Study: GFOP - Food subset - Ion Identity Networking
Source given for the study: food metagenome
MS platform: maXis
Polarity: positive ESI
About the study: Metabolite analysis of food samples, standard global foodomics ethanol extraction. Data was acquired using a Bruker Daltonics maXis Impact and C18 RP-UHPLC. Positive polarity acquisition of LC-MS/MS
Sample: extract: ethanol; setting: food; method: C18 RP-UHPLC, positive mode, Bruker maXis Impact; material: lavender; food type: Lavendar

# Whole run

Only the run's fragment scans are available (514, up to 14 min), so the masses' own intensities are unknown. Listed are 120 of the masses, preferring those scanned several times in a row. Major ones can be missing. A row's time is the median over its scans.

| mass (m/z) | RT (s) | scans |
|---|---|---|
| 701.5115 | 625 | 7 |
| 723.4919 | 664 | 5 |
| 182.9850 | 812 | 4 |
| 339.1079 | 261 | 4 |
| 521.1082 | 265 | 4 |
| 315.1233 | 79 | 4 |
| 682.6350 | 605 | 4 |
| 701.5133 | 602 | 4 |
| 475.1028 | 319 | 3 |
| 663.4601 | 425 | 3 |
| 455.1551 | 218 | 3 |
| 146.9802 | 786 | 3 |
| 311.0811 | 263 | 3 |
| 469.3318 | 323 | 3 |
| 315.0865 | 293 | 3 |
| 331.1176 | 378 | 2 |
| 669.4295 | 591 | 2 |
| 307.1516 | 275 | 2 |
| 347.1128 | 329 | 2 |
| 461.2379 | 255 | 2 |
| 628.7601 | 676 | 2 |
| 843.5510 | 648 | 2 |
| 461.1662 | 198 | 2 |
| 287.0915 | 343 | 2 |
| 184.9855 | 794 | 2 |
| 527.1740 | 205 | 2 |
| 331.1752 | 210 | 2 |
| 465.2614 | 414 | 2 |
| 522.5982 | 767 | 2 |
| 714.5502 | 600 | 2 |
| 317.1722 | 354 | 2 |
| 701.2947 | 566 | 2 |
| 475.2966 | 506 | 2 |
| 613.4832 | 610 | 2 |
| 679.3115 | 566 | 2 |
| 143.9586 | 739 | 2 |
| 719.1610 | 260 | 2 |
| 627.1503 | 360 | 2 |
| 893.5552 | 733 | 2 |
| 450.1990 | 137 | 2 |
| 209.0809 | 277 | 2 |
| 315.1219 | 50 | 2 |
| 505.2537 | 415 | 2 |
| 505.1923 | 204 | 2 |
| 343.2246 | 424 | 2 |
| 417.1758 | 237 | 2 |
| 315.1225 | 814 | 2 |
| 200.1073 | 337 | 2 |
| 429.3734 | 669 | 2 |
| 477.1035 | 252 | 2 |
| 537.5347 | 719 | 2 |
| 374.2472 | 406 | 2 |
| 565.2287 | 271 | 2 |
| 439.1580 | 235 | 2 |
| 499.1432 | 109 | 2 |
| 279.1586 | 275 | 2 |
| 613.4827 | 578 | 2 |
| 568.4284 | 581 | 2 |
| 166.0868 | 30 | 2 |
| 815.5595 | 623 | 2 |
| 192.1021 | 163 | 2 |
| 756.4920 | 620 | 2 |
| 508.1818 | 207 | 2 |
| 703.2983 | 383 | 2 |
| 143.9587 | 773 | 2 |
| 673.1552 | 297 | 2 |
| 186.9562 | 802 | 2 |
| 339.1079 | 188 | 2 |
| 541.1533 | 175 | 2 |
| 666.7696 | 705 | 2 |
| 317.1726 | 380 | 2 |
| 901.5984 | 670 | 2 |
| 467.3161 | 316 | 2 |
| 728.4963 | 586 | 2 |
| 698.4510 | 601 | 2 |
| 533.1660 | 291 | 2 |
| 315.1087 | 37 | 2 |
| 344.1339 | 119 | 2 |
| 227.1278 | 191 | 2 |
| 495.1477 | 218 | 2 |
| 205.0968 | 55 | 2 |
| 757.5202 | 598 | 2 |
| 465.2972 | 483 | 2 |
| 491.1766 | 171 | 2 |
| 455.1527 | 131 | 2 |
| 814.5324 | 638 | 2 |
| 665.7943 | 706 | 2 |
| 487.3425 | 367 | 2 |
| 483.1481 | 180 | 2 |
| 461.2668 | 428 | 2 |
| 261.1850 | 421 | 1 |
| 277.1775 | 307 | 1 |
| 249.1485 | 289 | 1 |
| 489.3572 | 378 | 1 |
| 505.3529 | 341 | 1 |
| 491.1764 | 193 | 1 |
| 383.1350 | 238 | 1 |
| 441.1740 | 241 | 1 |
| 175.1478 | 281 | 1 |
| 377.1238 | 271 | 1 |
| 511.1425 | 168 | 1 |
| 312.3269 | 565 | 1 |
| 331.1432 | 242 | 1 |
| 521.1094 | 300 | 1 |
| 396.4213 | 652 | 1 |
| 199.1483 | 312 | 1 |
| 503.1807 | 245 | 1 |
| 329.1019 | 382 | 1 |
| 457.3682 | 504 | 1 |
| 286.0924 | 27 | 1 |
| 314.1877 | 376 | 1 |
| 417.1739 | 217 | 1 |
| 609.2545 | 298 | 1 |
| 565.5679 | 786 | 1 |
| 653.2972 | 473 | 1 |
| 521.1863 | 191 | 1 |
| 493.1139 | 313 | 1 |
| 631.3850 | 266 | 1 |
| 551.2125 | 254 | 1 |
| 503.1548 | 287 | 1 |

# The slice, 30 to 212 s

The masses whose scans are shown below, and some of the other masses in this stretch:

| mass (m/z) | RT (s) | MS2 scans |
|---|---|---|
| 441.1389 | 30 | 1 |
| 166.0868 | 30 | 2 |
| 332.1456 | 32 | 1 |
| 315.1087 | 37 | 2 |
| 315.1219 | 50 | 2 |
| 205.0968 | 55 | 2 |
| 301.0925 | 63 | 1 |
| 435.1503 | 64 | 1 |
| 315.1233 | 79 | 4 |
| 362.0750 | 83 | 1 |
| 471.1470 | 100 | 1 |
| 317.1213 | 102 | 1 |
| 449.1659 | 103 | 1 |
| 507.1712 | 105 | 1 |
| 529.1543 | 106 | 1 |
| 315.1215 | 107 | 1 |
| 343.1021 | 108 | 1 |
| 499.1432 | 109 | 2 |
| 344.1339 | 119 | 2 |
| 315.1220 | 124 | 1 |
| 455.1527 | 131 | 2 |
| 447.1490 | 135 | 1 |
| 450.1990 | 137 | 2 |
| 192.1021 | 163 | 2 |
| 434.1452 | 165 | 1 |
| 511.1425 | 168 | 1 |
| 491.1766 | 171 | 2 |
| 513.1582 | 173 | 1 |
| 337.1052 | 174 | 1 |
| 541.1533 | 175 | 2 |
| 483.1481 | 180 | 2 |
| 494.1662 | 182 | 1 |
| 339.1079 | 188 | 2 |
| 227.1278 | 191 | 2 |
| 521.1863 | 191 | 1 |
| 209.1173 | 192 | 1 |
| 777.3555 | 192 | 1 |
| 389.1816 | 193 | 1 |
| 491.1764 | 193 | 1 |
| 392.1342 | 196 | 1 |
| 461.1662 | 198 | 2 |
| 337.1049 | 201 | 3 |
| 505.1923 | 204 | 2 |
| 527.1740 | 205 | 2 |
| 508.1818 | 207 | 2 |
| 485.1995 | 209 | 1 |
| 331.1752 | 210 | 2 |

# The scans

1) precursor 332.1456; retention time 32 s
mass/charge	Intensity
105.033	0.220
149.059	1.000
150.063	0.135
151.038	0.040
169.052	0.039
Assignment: Candidate ion formulas, none certain: C19H20F2NO2+, score 0.41; C13H22N3O7+, score 0.32.

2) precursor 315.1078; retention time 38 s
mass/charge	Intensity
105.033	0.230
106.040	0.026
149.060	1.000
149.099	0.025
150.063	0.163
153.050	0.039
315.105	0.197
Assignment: Candidate ion formulas, none certain: C14H19O8+, score 0.46.

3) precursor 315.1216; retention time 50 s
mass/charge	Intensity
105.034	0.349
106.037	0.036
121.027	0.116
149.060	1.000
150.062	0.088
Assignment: Likely Diethylene glycol dibenzoate, O=C(OCCOCCOC(=O)c1ccccc1)c1ccccc1 or a close isomer (C18H18O5, [M+H]+). (p = 0.89).
Peaks: 105.034 C7H5O+ | 121.027 C7H5O2+ | 149.060 C9H9O2+
Candidates for C18H18O5 [M+H]+, with the chance of each: 42% Diethylene glycol dibenzoate, O=C(OCCOCCOC(=O)c1ccccc1)c1ccccc1 | 58% something else

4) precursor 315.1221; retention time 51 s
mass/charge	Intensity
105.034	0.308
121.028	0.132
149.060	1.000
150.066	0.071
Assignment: Likely Diethylene glycol dibenzoate, O=C(OCCOCCOC(=O)c1ccccc1)c1ccccc1 or a close isomer (C18H18O5, [M+H]+). (p = 0.89).
Peaks: 105.034 C7H5O+ | 121.028 C7H5O2+ | 149.060 C9H9O2+
Candidates for C18H18O5 [M+H]+, with the chance of each: 42% Diethylene glycol dibenzoate, O=C(OCCOCCOC(=O)c1ccccc1)c1ccccc1 | 58% something else

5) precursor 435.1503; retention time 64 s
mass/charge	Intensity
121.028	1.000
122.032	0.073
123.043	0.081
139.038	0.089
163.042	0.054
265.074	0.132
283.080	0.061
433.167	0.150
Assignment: [M+H]+ of C18H26O12; a weak lead is O=C(OCC1OC(OCC(O)C(O)C(O)CO)C(O)C(O)C1O)c1ccc(O)cc1 or something close to it. (p = 0.50).
Peaks: 121.028 C7H5O2+ | 123.043 C7H7O2+ | 139.038 C7H7O3+
Candidates for C18H26O12 [M+H]+, with the chance of each: 13% O=C(OCC1OC(OCC(O)C(O)C(O)CO)C(O)C(O)C1O)c1ccc(O)cc1 | 87% something else

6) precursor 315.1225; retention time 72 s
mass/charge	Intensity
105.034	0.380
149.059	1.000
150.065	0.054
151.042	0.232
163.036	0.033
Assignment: Likely Diethylene glycol dibenzoate, O=C(OCCOCCOC(=O)c1ccccc1)c1ccccc1 or a close isomer (C18H18O5, [M+H]+). (p = 0.88).
Peaks: 105.034 C7H5O+ | 149.059 C9H9O2+
Candidates for C18H18O5 [M+H]+, with the chance of each: 42% Diethylene glycol dibenzoate, O=C(OCCOCCOC(=O)c1ccccc1)c1ccccc1 | 58% something else

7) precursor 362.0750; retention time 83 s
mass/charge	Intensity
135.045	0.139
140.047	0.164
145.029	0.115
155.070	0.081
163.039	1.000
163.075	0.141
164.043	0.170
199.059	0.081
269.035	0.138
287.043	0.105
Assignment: Losses from the precursor: C2H5NO2 to 287.043. Low-mass fragments fit 155.070 C8H11O3+. Candidate ion formulas, none certain: C17H13N3NaO5+, score 0.12.

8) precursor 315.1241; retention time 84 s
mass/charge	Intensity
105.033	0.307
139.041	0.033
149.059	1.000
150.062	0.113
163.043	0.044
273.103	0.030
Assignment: Likely Diethylene glycol dibenzoate, O=C(OCCOCCOC(=O)c1ccccc1)c1ccccc1 or a close isomer (C18H18O5, [M+H]+). (p = 0.89).
Peaks: 105.033 C7H5O+ | 149.059 C9H9O2+
Candidates for C18H18O5 [M+H]+, with the chance of each: 42% Diethylene glycol dibenzoate, O=C(OCCOCCOC(=O)c1ccccc1)c1ccccc1 | 58% something else

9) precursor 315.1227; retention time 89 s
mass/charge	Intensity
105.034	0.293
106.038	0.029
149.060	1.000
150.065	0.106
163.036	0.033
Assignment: Likely Diethylene glycol dibenzoate, O=C(OCCOCCOC(=O)c1ccccc1)c1ccccc1 or a close isomer (C18H18O5, [M+H]+). (p = 0.89).
Peaks: 105.034 C7H5O+ | 149.060 C9H9O2+
Candidates for C18H18O5 [M+H]+, with the chance of each: 42% Diethylene glycol dibenzoate, O=C(OCCOCCOC(=O)c1ccccc1)c1ccccc1 | 58% something else

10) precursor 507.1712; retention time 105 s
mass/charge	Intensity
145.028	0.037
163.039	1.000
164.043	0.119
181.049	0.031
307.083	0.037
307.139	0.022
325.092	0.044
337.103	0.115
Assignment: [M+H]+ of C21H30O14; a weak lead is hebitol II, O=C(C=Cc1ccc(O)c(O)c1)OCC1OC(OCC(O)C(O)C(O)C(O)CO)C(O)C(O)C1O or something close to it. (p = 0.60). Class: Fatty Acyls.
Peaks: 163.039 C9H7O3+ | 325.092 C15H17O8+

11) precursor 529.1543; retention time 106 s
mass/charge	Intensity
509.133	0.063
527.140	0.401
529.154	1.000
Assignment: Elutes with scan 10, and the two masses fit one molecule, C21H30O14, as [M+H]+ there and [M+Na]+ here. The ion is then C21H30NaO14+.

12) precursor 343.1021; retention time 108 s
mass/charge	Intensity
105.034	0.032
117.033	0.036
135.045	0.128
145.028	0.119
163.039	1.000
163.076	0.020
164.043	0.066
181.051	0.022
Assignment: [M+H]+ of C15H18O9; a weak lead is Caffeic acid hexoside, O=C(C=Cc1ccc(O)c(O)c1)OC1OC(CO)C(O)C(O)C1O or something close to it. (p = 0.60). Class: Cinnamic acids and derivatives.
Peaks: 135.045 C8H7O2+ | 145.028 C9H5O2+ | 163.039 C9H7O3+

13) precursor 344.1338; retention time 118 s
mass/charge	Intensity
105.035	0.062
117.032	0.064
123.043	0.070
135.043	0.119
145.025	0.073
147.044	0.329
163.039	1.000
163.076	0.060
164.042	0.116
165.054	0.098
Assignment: [M+NH4]+ of C15H18O8; a weak lead is Coumaroyl Hexoside, O=C(C=Cc1ccc(O)cc1)OC1OC(CO)C(O)C(O)C1O or something close to it. (p = 0.53). Class: Cinnamic acids and derivatives. A better scan would help confirm this.
Peaks: 123.043 C7H7O2+ | 135.043 C8H7O2+ | 147.044 C9H7O2+ | 163.039 C9H7O3+ | 163.076 C10H11O2+

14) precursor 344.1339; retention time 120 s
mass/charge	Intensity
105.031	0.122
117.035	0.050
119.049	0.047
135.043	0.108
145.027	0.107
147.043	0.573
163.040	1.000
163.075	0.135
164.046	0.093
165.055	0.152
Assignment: [M+NH4]+ of C15H18O8; a weak lead is Coumaroyl Hexoside, O=C(C=Cc1ccc(O)cc1)OC1OC(CO)C(O)C(O)C1O or something close to it. (p = 0.53). Class: Cinnamic acids and derivatives. A better scan would help confirm this.
Peaks: 119.049 C8H7O+ | 147.043 C9H7O2+ | 163.040 C9H7O3+ | 163.075 C10H11O2+ | 165.055 C9H9O3+

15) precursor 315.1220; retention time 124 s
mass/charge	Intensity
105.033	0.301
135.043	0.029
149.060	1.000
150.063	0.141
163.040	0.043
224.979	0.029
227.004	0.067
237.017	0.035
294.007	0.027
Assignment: Likely Diethylene glycol dibenzoate, O=C(OCCOCCOC(=O)c1ccccc1)c1ccccc1 or a close isomer (C18H18O5, [M+H]+). (p = 0.88).
Peaks: 105.033 C7H5O+ | 149.060 C9H9O2+
Candidates for C18H18O5 [M+H]+, with the chance of each: 42% Diethylene glycol dibenzoate, O=C(OCCOCCOC(=O)c1ccccc1)c1ccccc1 | 58% something else

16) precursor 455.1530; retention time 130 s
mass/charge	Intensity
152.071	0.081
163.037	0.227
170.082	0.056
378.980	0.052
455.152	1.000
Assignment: [M+Na]+ of C19H28O11; a weak lead is osmanthuside H, OCC1(O)COC(OCC2OC(OCCc3ccc(O)cc3)C(O)C(O)C2O)C1O or something close to it. This ion alone may not settle the call. (p = 0.50).
Peaks: 163.037 C7H8NaO3+ | 455.152 C19H28NaO11+ precursor

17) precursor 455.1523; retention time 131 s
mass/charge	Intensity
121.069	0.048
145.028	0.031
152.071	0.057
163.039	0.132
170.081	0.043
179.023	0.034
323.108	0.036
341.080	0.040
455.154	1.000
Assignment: Ion formula C19H28NaO11+; adduct and structure open. This ion alone may not settle the call.

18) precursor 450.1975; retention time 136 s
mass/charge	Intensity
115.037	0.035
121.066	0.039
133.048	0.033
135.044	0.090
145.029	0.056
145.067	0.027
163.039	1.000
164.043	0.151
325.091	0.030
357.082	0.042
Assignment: [M+NH4]+ of C19H28O11; a weak lead is osmanthuside H, OCC1(O)COC(OCC2OC(OCCc3ccc(O)cc3)C(O)C(O)C2O)C1O or something close to it. A better scan would help confirm this. (p = 0.57).
Peaks: 135.044 C8H7O2+ | 145.029 C9H5O2+ | 163.039 C9H7O3+

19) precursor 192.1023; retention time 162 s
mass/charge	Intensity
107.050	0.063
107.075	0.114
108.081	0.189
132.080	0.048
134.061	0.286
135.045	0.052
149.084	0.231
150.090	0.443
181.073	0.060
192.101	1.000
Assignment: Ion formula C11H14NO2+; adduct and structure open. (p = 0.98). Class: Pyridines and derivatives. A better scan would help confirm this.
Peaks: 108.081 C7H10N+ (loss of C4H4O2) | 132.080 C9H10N+ (loss of C2H4O2) | 134.061 C8H8NO+ (loss of C3H6O) | 135.045 C8H7O2+ (loss of C3H7N) | 149.084 C9H11NO+• | 192.101 C11H14NO2+ precursor

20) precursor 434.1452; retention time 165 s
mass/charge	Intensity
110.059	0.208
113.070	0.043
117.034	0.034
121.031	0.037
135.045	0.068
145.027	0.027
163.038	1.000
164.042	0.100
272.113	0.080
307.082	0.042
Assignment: Likely formula C21H23NO9 ([M+H]+, ion C21H24NO9+). (p = 0.75).
Peaks: 110.059 C6H8NO+ | 135.045 C8H7O2+ | 163.038 C9H7O3+ | 272.113 C12H18NO6+ | 307.082 C15H15O7+

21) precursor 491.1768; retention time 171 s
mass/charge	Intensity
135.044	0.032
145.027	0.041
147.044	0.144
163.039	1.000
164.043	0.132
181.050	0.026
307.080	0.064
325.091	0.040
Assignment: Likely formula C21H30O13 ([M+H]+, ion C21H31O13+). (p = 0.93).
Peaks: 147.044 C9H7O2+ | 163.039 C9H7O3+
Candidates for C21H30O13 [M+H]+, with the chance of each: 45% CC(O)C(O)C(O)C(O)COC1OC(COC(=O)C=Cc2ccc(O)c(O)c2)C(O)C(O)C1O | 55% something else

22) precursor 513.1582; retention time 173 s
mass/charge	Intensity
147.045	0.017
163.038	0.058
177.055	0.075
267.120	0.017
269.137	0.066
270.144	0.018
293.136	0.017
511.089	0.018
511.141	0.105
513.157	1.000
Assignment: Elutes with scan 21, and together they fit one molecule, C21H30O13, as [M+H]+ there and [M+Na]+ here. The ion is then C21H30NaO13+.
Peaks: 147.045 C9H7O2+ | 163.038 C9H7O3+ | 177.055 C10H9O3+ | 267.120 C12H20NaO5+ | 269.137 C14H21O5+ | 293.136 C14H22NaO5+ | 513.157 C21H30NaO13+ precursor

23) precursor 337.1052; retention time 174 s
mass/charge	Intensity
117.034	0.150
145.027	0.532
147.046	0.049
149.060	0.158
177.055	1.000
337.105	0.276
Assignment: Likely p-Hydroxyphenethyl trans-ferulate, COc1cc(C=CC(=O)OCCc2ccc(O)cc2)ccc1O or a close isomer (C18H18O5, [M+Na]+). (p = 0.80).
Peaks: 117.034 C8H5O+ | 149.060 C9H9O2+ | 177.055 C10H9O3+ | 337.105 C18H18NaO5+ precursor

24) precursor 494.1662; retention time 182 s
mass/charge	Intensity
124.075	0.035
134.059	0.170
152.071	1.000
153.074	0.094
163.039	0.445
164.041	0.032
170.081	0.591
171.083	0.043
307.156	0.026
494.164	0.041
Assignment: Ion formula probably C23H28NO11+. A better scan would help confirm this. (p = 0.86).
Peaks: 134.059 C8H8NO+ | 152.071 C8H10NO2+ | 163.039 C9H7O3+ | 170.081 C8H12NO3+ | 494.164 C23H28NO11+ precursor

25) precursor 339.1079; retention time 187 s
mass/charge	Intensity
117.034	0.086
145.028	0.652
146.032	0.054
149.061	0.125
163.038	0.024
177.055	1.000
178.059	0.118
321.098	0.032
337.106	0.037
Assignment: [M+H-H2O]+ of C16H20O9; a weak lead is HY-N2723, COc1cc(C=CC(=O)OCC2OC(O)C(O)C(O)C2O)ccc1O or something close to it. (p = 0.51). Class: Cinnamic acids and derivatives.
Peaks: 117.034 C8H5O+ | 145.028 C9H5O2+ | 149.061 C9H9O2+ | 177.055 C10H9O3+
Candidates for C16H20O9 [M+H-H2O]+, with the chance of each: 10% HY-N2723, COc1cc(C=CC(=O)OCC2OC(O)C(O)C(O)C2O)ccc1O | 10% Feruloyl Hexoside, COc1cc(C=CC(=O)OC2OC(CO)C(O)C(O)C2O)ccc1O | 80% something else

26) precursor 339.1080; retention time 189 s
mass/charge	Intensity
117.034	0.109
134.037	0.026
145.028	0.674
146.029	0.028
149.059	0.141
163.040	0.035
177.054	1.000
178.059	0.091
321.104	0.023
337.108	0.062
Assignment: [M+H-H2O]+ of C16H20O9; a weak lead is HY-N2723, COc1cc(C=CC(=O)OCC2OC(O)C(O)C(O)C2O)ccc1O or something close to it. (p = 0.51). Class: Cinnamic acids and derivatives.
Peaks: 117.034 C8H5O+ | 145.028 C9H5O2+ | 149.059 C9H9O2+ | 177.054 C10H9O3+
Candidates for C16H20O9 [M+H-H2O]+, with the chance of each: 10% HY-N2723, COc1cc(C=CC(=O)OCC2OC(O)C(O)C(O)C2O)ccc1O | 10% Feruloyl Hexoside, COc1cc(C=CC(=O)OC2OC(CO)C(O)C(O)C2O)ccc1O | 80% something else

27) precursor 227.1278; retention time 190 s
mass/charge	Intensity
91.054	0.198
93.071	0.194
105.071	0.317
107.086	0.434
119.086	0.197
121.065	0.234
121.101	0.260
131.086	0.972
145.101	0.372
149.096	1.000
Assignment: [M+H]+, C12H18O4, O=C(O)CC1CCC(=O)C1CC=CCCO, 12-hydroxyjasmonic acid [level 2]. (Lipids and lipid-like molecules / Fatty Acyls).
Peaks: 91.054 C7H7+ | 93.071 C7H9+ | 105.071 C8H9+ | 107.086 C8H11+ | 119.086 C9H11+ | 121.065 C8H9O+ | 121.101 C9H13+ | 131.086 C10H11+ | 145.101 C11H13+ | 149.096 C10H13O+ (loss of C2H6O3)

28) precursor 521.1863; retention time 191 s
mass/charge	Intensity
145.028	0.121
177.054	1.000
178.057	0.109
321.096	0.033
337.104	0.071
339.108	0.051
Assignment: Likely formula C22H32O14 ([M+H]+, ion C22H33O14+). (p = 0.97). Class: Fatty Acyls.
Peaks: 145.028 C9H5O2+ | 177.054 C10H9O3+ | 339.108 C16H19O8+
Candidates for C22H32O14 [M+H]+, with the chance of each: 18% COc1cc(C=CC(=O)OCC2OC(OCC(O)C(O)C(O)C(O)CO)C(O)C(O)C2O)ccc1O (in silico) | 82% something else

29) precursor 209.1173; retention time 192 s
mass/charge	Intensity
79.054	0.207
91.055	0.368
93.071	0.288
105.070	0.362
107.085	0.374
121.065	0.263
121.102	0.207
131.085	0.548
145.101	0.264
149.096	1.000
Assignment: Elutes with scan 27, and the two masses fit one molecule, C12H18O4, as [M+H]+ there and [M+H-H2O]+ here. [M+H-H2O]+ of C12H18O4; a weak lead is 12-hydroxyjasmonic acid, O=C(O)CC1CCC(=O)C1CC=CCCO or something close to it. (p = 0.62).
Peaks: 79.054 C6H7+ | 93.071 C7H9+ | 105.070 C8H9+ | 107.085 C8H11+ | 121.065 C8H9O+ (loss of C4H8O2) | 121.102 C9H13+ (loss of C3H4O3) | 131.085 C10H11+ (loss of C2H6O3) | 145.101 C11H13+ (loss of CH2O2 + H2O) | 149.096 C10H13O+ (loss of C2H4O2)
Candidates for C12H18O4 [M+H-H2O]+, with the chance of each: 22% 12-hydroxyjasmonic acid, O=C(O)CC1CCC(=O)C1CC=CCCO | 6% 4'-hydroxyjasmonic acid, CC(O)C=CCC1C(=O)CCC1CC(=O)O | 72% something else

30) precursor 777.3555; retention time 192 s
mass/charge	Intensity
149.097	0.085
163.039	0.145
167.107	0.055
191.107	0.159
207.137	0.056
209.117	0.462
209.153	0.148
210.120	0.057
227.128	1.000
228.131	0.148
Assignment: Ion formula probably C36H57O18+. (p = 0.73).
Peaks: 149.097 C10H13O+ | 163.039 C9H7O3+ | 167.107 C10H15O2+ | 191.107 C12H15O2+ | 209.117 C12H17O3+ | 209.153 C13H21O2+ | 227.128 C12H19O4+

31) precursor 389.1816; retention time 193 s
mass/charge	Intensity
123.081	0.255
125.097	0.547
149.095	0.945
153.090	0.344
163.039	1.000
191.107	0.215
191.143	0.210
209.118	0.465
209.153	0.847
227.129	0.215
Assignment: Ion formula probably C18H29O9+. A better scan would help confirm this. (p = 0.79).
Peaks: 123.081 C8H11O+ | 125.097 C8H13O+ | 149.095 C10H13O+ | 153.090 C9H13O2+ | 163.039 C9H7O3+ | 191.107 C12H15O2+ | 191.143 C13H19O+ | 209.118 C12H17O3+ | 209.153 C13H21O2+
Candidates for C18H28O9 [M+H]+, with the chance of each: 19% 12:4+3O fatty acyl hexoside, O=C(O)CC1CCC(=O)C1CC=CCCOC1OC(CO)C(O)C(O)C1O | 8% O=C(O)CC1CCC(=O)C1CC=CCCOC1C(CO)OC(O)C(O)C1O | 7% CC=CC(CC1C(=O)CCC1CC(=O)O)OC1OC(CO)C(O)C(O)C1O | 5% O=C(O)CC1CCC(=O)C1CC=CCCOCC1OC(O)C(O)C(O)C1O | 61% something else

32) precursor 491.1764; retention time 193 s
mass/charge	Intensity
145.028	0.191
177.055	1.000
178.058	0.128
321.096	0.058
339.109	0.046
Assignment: Likely formula C21H30O13 ([M+H]+, ion C21H31O13+). (p = 0.99). Class: Fatty Acyls.
Peaks: 145.028 C9H5O2+ | 177.055 C10H9O3+
Candidates for C21H30O13 [M+H]+, with the chance of each: 20% COc1cc(C=CC(=O)OCC2OC(OCC(O)C(O)C(O)CO)C(O)C(O)C2O)ccc1O (in silico) | 80% something else

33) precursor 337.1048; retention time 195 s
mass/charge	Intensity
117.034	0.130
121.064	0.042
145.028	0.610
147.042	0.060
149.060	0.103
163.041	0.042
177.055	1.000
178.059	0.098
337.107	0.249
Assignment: Likely p-Hydroxyphenethyl trans-ferulate, COc1cc(C=CC(=O)OCCc2ccc(O)cc2)ccc1O or a close isomer (C18H18O5, [M+Na]+). (p = 0.80).
Peaks: 117.034 C8H5O+ | 145.028 C9H5O2+ | 147.042 C7H8NaO2+ | 149.060 C9H9O2+ | 177.055 C10H9O3+ | 337.107 C18H18NaO5+ precursor

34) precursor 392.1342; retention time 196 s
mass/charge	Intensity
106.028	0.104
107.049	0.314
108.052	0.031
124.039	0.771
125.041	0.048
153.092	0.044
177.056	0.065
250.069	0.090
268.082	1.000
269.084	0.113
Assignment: Likely formula C19H21NO8 ([M+H]+, ion C19H22NO8+). (p = 0.97). Class: Organooxygen compounds.
Peaks: 106.028 C6H4NO+ | 107.049 C7H7O+ | 124.039 C6H6NO2+ | 268.082 C12H14NO6+
Candidates for C19H21NO8 [M+H]+, with the chance of each: 18% O=C(OCC1OC(Oc2ccccc2CO)C(O)C(O)C1O)c1cccnc1 (in silico) | 82% something else

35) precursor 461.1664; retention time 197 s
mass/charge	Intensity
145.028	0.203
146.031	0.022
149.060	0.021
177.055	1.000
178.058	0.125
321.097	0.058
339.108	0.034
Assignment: Likely formula C20H28O12 ([M+H]+, ion C20H29O12+). (p = 0.99).
Peaks: 145.028 C9H5O2+ | 177.055 C10H9O3+
Candidates for C20H28O12 [M+H]+, with the chance of each: 23% COc1cc(C=CC(=O)OCC2OC(OCC(O)C(O)CO)C(O)C(O)C2O)ccc1O (in silico) | 77% something else

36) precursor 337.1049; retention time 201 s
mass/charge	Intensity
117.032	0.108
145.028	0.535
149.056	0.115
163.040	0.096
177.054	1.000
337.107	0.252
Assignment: Likely p-Hydroxyphenethyl trans-ferulate, COc1cc(C=CC(=O)OCCc2ccc(O)cc2)ccc1O or a close isomer (C18H18O5, [M+Na]+). (p = 0.80).
Peaks: 117.032 C6H6NaO+ | 145.028 C9H5O2+ | 149.056 C7H10NaO2+ | 163.040 C9H7O3+ | 177.054 C10H9O3+ | 337.107 C18H18NaO5+ precursor

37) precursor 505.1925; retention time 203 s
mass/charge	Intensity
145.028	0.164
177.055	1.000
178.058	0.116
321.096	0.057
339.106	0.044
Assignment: Likely formula C22H32O13 ([M+H]+, ion C22H33O13+). (p = 0.99).
Peaks: 145.028 C9H5O2+ | 177.055 C10H9O3+ | 339.106 C16H19O8+
Candidates for C22H32O13 [M+H]+, with the chance of each: 20% COc1cc(C=CC(=O)OCC2OC(OCC(O)C(O)C(O)C(C)O)C(O)C(O)C2O)ccc1O (in silico) | 80% something else

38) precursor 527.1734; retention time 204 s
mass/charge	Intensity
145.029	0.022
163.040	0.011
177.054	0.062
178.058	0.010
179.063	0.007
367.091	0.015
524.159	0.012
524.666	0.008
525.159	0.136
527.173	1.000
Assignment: Elutes with scan 37, and the two masses fit one molecule, C22H32O13, as [M+H]+ there and [M+Na]+ here. So this ion is probably C22H32NaO13+.

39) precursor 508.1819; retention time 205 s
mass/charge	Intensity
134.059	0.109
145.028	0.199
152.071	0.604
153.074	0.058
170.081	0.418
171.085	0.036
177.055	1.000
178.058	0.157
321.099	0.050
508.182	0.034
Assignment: Likely formula C24H29NO11 ([M+H]+, ion C24H30NO11+). (p = 0.96).
Peaks: 134.059 C8H8NO+ | 145.028 C9H5O2+ | 152.071 C8H10NO2+ | 170.081 C8H12NO3+ | 177.055 C10H9O3+ | 508.182 C24H30NO11+ precursor
Candidates for C24H29NO11 [M+H]+, with the chance of each: 17% COc1cc(C=CC(=O)OCC2OC(OCc3cnc(C)c(O)c3CO)C(O)C(O)C2O)ccc1O (in silico) | 83% something else

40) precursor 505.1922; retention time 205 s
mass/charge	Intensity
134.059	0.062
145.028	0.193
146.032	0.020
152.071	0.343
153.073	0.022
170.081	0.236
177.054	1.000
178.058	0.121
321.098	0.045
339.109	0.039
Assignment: Low-mass fragments fit 170.081 C8H12NO3+, 152.071 C8H10NO2+.

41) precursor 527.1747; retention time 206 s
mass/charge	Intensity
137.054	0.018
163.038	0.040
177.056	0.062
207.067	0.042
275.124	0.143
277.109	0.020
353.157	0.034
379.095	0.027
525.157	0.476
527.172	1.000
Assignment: Comes out with scan 37, and the two masses fit one molecule, C22H32O13, as [M+H]+ there and [M+Na]+ here. So this ion is probably C22H32NaO13+.

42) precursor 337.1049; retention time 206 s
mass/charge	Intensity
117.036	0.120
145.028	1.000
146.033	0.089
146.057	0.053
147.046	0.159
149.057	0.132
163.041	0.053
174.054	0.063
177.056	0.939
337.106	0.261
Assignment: Ion formula probably C18H18NaO5+. A better scan would help confirm this.

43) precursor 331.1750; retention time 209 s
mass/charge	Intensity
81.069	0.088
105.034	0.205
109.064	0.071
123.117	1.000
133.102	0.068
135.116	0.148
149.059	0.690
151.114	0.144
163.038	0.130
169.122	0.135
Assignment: Likely formula C16H26O7 ([M+H]+, ion C16H27O7+). A better scan would help confirm this. (p = 0.86).
Peaks: 81.069 C6H9+ | 105.034 C7H5O+ | 109.064 C7H9O+ | 123.117 C9H15+ | 149.059 C9H9O2+ | 163.038 C9H7O3+ | 169.122 C10H17O2+
Candidates for C16H26O7 [M+H]+, with the chance of each: 9% Schizonepetoside D, C=C(COC1OC(CO)C(O)C(O)C1O)C1CCC(C)CC1=O | 5% Picrocrocin, CC1=C(C=O)C(C)(C)CC(OC2OC(CO)C(O)C(O)C2O)C1 | 86% something else

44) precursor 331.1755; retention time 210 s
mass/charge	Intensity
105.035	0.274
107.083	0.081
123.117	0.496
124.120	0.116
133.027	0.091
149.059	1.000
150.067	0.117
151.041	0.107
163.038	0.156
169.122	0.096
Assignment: Likely formula C16H26O7 ([M+H]+, ion C16H27O7+). A better scan would help confirm this. (p = 0.86).
Peaks: 123.117 C9H15+ | 149.059 C9H9O2+ | 150.067 C9H10O2+• | 163.038 C9H7O3+ | 169.122 C10H17O2+
Candidates for C16H26O7 [M+H]+, with the chance of each: 9% Schizonepetoside D, C=C(COC1OC(CO)C(O)C(O)C1O)C1CCC(C)CC1=O | 5% Picrocrocin, CC1=C(C=O)C(C)(C)CC(OC2OC(CO)C(O)C(O)C2O)C1 | 86% something else

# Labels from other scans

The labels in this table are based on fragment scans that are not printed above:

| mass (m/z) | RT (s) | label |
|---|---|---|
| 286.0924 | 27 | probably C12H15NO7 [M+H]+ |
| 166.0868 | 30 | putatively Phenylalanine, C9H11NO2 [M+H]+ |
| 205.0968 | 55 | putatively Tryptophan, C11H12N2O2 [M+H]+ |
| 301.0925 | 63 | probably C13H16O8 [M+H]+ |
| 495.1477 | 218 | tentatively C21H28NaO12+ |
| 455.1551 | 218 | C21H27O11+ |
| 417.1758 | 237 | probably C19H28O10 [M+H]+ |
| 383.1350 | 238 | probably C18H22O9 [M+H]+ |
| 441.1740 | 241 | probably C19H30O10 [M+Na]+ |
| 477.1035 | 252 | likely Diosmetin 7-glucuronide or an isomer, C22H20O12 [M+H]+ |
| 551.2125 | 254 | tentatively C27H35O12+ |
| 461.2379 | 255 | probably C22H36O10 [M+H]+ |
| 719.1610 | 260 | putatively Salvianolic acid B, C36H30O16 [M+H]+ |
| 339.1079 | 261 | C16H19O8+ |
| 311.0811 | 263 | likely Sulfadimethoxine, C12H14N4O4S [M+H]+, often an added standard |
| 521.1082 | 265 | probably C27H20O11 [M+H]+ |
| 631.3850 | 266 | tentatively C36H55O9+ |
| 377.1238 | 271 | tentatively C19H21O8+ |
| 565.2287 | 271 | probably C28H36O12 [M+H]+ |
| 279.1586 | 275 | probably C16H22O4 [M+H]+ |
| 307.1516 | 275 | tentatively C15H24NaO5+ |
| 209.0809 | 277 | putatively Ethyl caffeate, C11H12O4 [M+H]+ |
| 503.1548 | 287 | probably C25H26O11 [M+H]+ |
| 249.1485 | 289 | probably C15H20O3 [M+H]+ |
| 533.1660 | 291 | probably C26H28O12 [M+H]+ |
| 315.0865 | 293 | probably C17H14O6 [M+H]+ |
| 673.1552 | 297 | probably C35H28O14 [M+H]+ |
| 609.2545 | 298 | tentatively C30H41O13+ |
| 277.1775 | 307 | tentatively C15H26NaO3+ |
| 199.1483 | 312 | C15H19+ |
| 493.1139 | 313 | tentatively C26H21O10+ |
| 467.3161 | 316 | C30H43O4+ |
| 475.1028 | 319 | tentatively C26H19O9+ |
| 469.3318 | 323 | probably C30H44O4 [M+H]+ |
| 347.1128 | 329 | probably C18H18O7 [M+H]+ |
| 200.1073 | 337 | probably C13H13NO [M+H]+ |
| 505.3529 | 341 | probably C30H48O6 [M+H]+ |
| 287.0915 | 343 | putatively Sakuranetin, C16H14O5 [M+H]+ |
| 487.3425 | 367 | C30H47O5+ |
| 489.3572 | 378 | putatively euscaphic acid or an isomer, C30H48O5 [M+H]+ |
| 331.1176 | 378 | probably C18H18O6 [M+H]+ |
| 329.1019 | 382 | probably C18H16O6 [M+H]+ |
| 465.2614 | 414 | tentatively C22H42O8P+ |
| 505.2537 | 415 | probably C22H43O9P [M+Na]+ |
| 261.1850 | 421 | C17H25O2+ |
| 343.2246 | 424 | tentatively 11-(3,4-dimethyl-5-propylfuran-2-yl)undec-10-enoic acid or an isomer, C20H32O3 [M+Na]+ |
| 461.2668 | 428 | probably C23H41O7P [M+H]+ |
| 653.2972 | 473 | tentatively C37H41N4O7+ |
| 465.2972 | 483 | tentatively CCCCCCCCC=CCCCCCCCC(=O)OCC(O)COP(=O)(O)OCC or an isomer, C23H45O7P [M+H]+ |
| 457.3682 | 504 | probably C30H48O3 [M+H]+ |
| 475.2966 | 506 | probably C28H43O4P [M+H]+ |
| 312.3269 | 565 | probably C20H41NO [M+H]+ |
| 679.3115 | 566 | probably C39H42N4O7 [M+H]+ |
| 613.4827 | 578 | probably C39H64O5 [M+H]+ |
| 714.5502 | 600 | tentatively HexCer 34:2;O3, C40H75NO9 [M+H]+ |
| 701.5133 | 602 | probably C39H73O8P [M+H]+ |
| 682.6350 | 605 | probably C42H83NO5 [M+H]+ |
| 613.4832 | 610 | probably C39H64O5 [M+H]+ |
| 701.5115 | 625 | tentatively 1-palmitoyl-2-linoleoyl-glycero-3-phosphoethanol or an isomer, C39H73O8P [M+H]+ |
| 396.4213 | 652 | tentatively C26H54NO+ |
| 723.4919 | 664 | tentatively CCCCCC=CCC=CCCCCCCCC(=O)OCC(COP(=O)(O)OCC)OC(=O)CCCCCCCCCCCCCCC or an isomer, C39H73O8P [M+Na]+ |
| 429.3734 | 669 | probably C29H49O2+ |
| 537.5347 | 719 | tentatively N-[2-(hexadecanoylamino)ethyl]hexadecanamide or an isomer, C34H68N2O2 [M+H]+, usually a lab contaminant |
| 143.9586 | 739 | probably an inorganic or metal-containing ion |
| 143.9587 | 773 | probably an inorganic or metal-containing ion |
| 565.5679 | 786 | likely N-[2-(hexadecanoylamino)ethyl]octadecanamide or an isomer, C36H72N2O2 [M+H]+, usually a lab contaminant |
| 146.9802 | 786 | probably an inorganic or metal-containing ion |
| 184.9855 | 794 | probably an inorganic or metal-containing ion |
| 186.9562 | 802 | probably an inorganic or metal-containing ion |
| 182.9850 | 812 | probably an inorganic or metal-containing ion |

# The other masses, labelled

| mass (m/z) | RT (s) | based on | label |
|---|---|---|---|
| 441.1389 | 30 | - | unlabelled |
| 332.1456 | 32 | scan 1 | unlabelled |
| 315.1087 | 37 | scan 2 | unlabelled |
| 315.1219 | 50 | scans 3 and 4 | likely Diethylene glycol dibenzoate or an isomer, C18H18O5 [M+H]+, usually a lab contaminant |
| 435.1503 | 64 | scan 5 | tentatively O=C(OCC1OC(OCC(O)C(O)C(O)CO)C(O)C(O)C1O)c1ccc(O)cc1 or an isomer, C18H26O12 [M+H]+ |
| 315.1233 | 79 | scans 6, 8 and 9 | likely Diethylene glycol dibenzoate or an isomer, C18H18O5 [M+H]+, usually a lab contaminant |
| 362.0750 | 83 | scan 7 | unlabelled |
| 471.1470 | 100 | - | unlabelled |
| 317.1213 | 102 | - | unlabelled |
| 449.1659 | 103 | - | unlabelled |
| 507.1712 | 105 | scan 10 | tentatively hebitol II or an isomer, C21H30O14 [M+H]+ |
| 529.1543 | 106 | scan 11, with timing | probably [M+Na]+ of the molecule that gives 507.1712 (tentatively hebitol II or an isomer) |
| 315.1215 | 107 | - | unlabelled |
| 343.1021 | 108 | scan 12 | tentatively Caffeic acid hexoside or an isomer, C15H18O9 [M+H]+ |
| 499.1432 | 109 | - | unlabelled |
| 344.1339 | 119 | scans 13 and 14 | tentatively Coumaroyl Hexoside or an isomer, C15H18O8 [M+NH4]+ |
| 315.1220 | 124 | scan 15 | likely Diethylene glycol dibenzoate or an isomer, C18H18O5 [M+H]+, usually a lab contaminant |
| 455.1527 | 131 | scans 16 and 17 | tentatively osmanthuside H or an isomer, C19H28O11 [M+Na]+ |
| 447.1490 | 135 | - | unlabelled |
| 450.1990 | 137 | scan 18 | tentatively osmanthuside H or an isomer, C19H28O11 [M+NH4]+ |
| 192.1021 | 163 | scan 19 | probably C11H14NO2+ |
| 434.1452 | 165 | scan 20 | probably C21H23NO9 [M+H]+ |
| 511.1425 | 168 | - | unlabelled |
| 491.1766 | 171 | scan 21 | probably C21H30O13 [M+H]+ |
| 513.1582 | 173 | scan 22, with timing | probably [M+Na]+ of the molecule that gives 491.1766 (C21H30O13) |
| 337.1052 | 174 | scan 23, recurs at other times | likely p-Hydroxyphenethyl trans-ferulate or an isomer, C18H18O5 [M+Na]+ (perhaps background, or a peak's tail) |
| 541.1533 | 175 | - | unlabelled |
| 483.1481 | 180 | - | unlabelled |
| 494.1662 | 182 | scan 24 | tentatively C23H28NO11+ |
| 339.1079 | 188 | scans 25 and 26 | tentatively HY-N2723 or an isomer, C16H20O9 [M+H-H2O]+ |
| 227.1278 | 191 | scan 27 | putatively 12-hydroxyjasmonic acid, C12H18O4 [M+H]+ |
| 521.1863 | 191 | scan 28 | probably C22H32O14 [M+H]+ |
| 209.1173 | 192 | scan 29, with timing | probably [M+H-H2O]+ of the molecule that gives 227.1278 (putatively 12-hydroxyjasmonic acid) |
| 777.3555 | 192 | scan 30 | tentatively C36H57O18+ |
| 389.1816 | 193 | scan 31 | tentatively C18H29O9+ |
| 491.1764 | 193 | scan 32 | probably C21H30O13 [M+H]+ |
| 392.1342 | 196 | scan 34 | probably C19H21NO8 [M+H]+ |
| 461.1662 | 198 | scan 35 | probably C20H28O12 [M+H]+ |
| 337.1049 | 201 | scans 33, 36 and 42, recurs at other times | likely p-Hydroxyphenethyl trans-ferulate or an isomer, C18H18O5 [M+Na]+ (perhaps background, or a peak's tail) |
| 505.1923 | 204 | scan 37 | probably C22H32O13 [M+H]+ |
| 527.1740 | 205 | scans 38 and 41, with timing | probably [M+Na]+ of the molecule that gives 505.1923 (C22H32O13) |
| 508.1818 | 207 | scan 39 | probably C24H29NO11 [M+H]+ |
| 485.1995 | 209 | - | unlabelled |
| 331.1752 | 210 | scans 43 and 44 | probably C16H26O7 [M+H]+ |
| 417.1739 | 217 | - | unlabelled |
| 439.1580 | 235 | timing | probably [M+Na]+ of the molecule that gives 417.1758 (C19H28O10) |
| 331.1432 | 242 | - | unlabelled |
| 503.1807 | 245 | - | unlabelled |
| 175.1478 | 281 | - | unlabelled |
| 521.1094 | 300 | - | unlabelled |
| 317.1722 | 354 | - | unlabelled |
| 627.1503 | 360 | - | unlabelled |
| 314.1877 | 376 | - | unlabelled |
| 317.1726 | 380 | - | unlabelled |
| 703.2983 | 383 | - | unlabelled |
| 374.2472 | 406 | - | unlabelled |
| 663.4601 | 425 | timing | probably [2M+Na]+ of the molecule that gives 343.2246 (C20H32O3) |
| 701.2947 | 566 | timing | probably [M+Na]+ of the molecule that gives 679.3115 (C39H42N4O7) |
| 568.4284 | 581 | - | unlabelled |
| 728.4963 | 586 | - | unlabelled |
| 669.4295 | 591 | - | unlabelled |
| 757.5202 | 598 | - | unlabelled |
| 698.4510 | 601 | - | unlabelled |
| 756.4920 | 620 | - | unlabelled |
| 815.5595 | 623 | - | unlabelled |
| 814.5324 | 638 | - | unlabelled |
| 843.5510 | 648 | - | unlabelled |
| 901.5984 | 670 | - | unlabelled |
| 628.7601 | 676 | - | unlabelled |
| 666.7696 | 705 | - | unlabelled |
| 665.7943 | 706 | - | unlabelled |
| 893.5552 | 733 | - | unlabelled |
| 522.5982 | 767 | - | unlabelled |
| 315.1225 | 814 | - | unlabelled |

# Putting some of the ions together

- At 105 s, 2 masses probably come from one molecule, tentatively hebitol II or an isomer (C21H30O14): 507.1712 [M+H]+ and 529.1543 [M+Na]+.
- At 171 s, 2 masses probably come from one molecule, C21H30O13: 491.1766 [M+H]+ and 513.1582 [M+Na]+.
- At 191 s, 2 masses probably come from one molecule, putatively 12-hydroxyjasmonic acid (C12H18O4): 227.1278 [M+H]+ and 209.1173 [M+H-H2O]+.
- At 204 s, 2 masses probably come from one molecule, C22H32O13: 505.1923 [M+H]+ and 527.1740 [M+Na]+.
- At 237 s, 2 masses probably come from one molecule, C19H28O10: 417.1758 [M+H]+ and 439.1580 [M+Na]+.
- At 424 s, 2 masses probably come from one molecule, tentatively 11-(3,4-dimethyl-5-propylfuran-2-yl)undec-10-enoic acid or an isomer (C20H32O3): 343.2246 [M+Na]+ and 663.4601 [2M+Na]+.
- At 566 s, 2 masses probably come from one molecule, C39H42N4O7: 679.3115 [M+H]+ and 701.2947 [M+Na]+.